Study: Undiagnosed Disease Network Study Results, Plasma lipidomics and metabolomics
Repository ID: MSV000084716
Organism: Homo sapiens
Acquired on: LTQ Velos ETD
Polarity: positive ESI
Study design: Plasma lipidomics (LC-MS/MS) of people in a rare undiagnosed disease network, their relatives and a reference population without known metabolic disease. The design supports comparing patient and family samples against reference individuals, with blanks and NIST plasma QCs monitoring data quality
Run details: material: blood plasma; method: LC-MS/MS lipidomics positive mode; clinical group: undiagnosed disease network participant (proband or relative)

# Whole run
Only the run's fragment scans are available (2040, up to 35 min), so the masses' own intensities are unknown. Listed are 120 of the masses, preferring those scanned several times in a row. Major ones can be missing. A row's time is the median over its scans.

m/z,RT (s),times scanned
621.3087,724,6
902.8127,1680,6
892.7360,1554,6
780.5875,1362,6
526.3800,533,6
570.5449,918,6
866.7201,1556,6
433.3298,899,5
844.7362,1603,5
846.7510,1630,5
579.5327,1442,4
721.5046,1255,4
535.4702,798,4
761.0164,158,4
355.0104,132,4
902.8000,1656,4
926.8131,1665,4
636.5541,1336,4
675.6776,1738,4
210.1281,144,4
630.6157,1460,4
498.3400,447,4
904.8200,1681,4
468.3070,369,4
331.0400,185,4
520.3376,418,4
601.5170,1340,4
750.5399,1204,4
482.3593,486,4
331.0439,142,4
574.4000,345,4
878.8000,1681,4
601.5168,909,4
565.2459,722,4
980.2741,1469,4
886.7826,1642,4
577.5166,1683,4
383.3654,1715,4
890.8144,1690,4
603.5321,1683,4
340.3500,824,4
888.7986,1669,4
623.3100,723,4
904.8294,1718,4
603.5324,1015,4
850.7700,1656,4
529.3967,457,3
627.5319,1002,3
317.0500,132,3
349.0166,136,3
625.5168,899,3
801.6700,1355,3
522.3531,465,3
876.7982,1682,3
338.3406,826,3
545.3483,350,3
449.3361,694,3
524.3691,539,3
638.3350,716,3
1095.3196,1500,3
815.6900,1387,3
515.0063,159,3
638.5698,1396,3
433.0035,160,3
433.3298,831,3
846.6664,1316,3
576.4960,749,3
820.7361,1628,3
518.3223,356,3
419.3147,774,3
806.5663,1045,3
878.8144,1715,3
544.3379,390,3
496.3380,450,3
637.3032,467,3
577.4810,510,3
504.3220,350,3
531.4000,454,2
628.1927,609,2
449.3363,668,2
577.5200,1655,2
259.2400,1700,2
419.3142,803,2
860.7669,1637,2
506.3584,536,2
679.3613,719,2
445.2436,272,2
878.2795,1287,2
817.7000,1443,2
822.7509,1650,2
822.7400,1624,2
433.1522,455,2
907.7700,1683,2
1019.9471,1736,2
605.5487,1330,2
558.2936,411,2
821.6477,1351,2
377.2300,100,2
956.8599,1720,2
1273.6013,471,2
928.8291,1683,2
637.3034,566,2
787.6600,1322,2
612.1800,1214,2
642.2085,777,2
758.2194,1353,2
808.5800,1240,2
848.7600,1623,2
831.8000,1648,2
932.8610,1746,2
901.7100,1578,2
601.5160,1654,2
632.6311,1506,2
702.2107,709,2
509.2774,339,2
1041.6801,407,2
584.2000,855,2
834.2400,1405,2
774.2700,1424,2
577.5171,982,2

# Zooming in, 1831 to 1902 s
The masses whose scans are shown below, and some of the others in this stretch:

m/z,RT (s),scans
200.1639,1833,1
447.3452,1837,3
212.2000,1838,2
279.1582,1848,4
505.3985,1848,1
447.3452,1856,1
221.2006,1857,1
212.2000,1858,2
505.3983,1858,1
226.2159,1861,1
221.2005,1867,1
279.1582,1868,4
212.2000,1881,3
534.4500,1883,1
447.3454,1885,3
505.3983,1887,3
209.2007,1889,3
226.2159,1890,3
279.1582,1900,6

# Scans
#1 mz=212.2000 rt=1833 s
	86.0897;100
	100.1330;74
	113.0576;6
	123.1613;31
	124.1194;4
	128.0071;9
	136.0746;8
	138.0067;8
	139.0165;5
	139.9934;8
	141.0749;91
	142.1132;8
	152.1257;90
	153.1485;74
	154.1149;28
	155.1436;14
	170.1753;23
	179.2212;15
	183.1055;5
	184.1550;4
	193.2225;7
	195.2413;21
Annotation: Tentative composition C13H26NO+. Some main peaks are unassigned, so the spectrum may be mixed.

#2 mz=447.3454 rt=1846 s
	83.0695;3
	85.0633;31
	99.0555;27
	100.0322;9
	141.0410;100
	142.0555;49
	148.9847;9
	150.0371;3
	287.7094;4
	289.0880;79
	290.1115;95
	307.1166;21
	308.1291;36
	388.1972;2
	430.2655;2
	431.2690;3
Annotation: Tentative composition C28H47O4+. A better scan would help confirm this. Some main peaks are unassigned, so the spectrum may be mixed.

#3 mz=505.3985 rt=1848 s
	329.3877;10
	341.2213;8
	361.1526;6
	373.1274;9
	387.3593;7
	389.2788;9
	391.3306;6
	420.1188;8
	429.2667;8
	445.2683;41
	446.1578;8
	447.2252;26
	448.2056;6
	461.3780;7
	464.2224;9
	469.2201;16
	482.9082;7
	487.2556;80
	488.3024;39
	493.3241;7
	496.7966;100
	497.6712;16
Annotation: Tentative composition C30H53N2O4+. A better scan would help confirm this. Some main peaks are unassigned, so the spectrum may be mixed.

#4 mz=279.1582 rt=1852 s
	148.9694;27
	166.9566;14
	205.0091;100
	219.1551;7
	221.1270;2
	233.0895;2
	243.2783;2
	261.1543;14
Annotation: Composition C16H23O4+; not identified further. A better scan would help confirm this. Some main peaks are unassigned, so the spectrum may be mixed.

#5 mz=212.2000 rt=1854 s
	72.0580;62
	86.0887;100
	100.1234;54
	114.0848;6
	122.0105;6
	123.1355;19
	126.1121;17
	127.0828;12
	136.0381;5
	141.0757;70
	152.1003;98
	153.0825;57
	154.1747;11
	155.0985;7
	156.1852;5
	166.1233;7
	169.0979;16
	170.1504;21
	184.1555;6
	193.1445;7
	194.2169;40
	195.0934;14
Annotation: Tentative composition C13H26NO+. Some main peaks are unassigned, so the spectrum may be mixed.

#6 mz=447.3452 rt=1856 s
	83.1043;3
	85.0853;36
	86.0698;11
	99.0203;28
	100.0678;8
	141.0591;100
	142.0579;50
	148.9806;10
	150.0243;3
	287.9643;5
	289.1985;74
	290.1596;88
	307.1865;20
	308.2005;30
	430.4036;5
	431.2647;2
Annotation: Tentative composition C28H47O4+. A better scan would help confirm this. Some main peaks are unassigned, so the spectrum may be mixed.

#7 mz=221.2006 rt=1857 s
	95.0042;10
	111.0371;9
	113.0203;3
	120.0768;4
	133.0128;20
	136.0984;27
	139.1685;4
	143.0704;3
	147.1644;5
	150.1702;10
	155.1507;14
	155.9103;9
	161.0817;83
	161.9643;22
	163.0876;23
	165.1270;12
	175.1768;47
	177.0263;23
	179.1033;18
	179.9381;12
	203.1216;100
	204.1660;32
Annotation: Formula: undetermined. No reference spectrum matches.

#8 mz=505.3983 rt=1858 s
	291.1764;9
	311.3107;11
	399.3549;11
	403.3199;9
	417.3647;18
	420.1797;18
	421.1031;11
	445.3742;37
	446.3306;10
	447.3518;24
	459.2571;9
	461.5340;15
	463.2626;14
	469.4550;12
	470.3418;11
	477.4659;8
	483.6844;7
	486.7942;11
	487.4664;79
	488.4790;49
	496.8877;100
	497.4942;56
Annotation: Tentative composition C30H53N2O4+. A better scan would help confirm this. Some main peaks are unassigned, so the spectrum may be mixed.

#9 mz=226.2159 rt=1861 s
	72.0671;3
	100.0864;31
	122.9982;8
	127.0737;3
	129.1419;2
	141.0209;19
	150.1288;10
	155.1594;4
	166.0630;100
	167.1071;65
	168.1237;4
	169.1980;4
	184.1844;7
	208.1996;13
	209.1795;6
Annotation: Formula: undetermined. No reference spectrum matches.

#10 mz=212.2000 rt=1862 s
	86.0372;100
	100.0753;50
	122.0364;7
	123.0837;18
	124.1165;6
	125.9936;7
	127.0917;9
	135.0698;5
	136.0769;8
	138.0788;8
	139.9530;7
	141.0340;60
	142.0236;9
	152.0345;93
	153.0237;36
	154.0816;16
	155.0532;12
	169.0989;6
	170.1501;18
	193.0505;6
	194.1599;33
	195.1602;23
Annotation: Tentative composition C13H26NO+. Some main peaks are unassigned, so the spectrum may be mixed.

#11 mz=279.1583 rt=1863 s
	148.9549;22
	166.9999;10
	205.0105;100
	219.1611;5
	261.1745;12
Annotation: Composition C16H23O4+; not identified further. A better scan would help confirm this. Some main peaks are unassigned, so the spectrum may be mixed.

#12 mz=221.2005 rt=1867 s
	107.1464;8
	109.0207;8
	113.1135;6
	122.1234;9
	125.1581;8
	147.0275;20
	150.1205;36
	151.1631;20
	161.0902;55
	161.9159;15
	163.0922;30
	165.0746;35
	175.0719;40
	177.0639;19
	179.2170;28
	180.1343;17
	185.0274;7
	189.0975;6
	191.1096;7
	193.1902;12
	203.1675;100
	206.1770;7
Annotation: Tentative composition C14H25N2+. Some main peaks are unassigned, so the spectrum may be mixed.

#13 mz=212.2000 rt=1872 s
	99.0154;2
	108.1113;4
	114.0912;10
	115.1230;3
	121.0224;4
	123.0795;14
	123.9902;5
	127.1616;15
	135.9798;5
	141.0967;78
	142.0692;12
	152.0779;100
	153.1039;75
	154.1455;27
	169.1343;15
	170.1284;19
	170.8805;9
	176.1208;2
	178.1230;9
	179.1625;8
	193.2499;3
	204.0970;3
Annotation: Tentative composition C13H26NO+. Some main peaks are unassigned, so the spectrum may be mixed.

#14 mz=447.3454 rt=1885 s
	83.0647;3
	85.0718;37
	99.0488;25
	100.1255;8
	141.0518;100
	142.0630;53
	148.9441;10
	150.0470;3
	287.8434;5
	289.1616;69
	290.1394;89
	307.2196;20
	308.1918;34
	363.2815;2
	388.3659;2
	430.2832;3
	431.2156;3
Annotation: Tentative composition C28H47O4+. A better scan would help confirm this. Some main peaks are unassigned, so the spectrum may be mixed.

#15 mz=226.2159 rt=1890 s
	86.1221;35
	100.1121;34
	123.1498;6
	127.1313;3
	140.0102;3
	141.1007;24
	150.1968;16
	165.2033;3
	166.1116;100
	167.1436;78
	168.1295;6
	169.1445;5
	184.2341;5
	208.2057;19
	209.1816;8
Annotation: Mass differences fit H2O to 208.2057, C3H9N to 167.1436. By mass alone: 100.1121 C6H14N+. Formula: undetermined. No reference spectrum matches.

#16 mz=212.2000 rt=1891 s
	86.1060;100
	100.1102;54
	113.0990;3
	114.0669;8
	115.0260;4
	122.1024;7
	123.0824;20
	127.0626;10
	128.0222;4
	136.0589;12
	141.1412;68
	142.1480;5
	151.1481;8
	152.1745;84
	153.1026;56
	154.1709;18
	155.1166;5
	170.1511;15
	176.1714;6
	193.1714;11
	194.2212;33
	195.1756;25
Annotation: Tentative composition C13H26NO+. Some main peaks are unassigned, so the spectrum may be mixed.

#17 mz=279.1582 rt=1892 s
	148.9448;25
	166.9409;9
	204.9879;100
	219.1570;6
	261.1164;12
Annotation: Composition C16H23O4+; not identified further. A better scan would help confirm this. Some main peaks are unassigned, so the spectrum may be mixed.

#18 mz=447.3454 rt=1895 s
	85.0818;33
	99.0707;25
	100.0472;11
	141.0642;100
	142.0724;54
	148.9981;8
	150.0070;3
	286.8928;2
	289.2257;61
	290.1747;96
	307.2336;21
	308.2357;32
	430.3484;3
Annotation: Tentative composition C28H47O4+. A better scan would help confirm this. Some main peaks are unassigned, so the spectrum may be mixed.

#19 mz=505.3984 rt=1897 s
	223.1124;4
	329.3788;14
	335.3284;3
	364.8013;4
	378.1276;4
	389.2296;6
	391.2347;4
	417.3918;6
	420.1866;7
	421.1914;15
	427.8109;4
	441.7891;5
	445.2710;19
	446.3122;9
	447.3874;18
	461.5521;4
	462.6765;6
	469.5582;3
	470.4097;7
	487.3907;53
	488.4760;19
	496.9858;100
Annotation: Tentative composition C30H53N2O4+. A better scan would help confirm this.

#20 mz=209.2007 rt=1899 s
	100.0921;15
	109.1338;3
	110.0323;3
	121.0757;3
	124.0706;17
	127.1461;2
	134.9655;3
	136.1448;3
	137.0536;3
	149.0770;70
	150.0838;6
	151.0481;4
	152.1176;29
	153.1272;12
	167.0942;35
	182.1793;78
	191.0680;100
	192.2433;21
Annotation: Formula: undetermined. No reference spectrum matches.

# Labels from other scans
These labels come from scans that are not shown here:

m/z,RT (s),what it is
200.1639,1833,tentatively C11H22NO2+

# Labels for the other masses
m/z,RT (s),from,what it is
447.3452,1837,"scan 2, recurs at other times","tentatively C28H47O4+ (the spectrum may be mixed) (perhaps background, or a peak's tail)"
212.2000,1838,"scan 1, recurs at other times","tentatively C13H26NO+ (the spectrum may be mixed) (perhaps background, or a peak's tail)"
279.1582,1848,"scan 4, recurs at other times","probably C16H23O4+ (the spectrum may be mixed) (perhaps background, or a peak's tail)"
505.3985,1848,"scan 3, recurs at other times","tentatively C30H53N2O4+ (the spectrum may be mixed) (perhaps background, or a peak's tail)"
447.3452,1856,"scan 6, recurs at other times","tentatively C28H47O4+ (the spectrum may be mixed) (perhaps background, or a peak's tail)"
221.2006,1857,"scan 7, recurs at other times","unknown (perhaps background, or a peak's tail)"
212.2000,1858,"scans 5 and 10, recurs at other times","tentatively C13H26NO+ (the spectrum may be mixed) (perhaps background, or a peak's tail)"
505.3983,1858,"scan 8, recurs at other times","tentatively C30H53N2O4+ (the spectrum may be mixed) (perhaps background, or a peak's tail)"
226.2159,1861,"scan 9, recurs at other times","unknown (perhaps background, or a peak's tail)"
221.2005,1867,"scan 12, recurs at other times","tentatively C14H25N2+ (the spectrum may be mixed) (perhaps background, or a peak's tail)"
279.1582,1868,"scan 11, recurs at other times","probably C16H23O4+ (the spectrum may be mixed) (perhaps background, or a peak's tail)"
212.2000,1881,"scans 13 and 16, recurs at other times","tentatively C13H26NO+ (the spectrum may be mixed) (perhaps background, or a peak's tail)"
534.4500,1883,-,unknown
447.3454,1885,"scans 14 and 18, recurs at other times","tentatively C28H47O4+ (the spectrum may be mixed) (perhaps background, or a peak's tail)"
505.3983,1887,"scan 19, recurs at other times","tentatively C30H53N2O4+ (perhaps background, or a peak's tail)"
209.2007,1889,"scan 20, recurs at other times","unknown (perhaps background, or a peak's tail)"
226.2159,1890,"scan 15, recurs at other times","unknown (perhaps background, or a peak's tail)"
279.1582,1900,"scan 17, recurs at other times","probably C16H23O4+ (the spectrum may be mixed) (perhaps background, or a peak's tail)"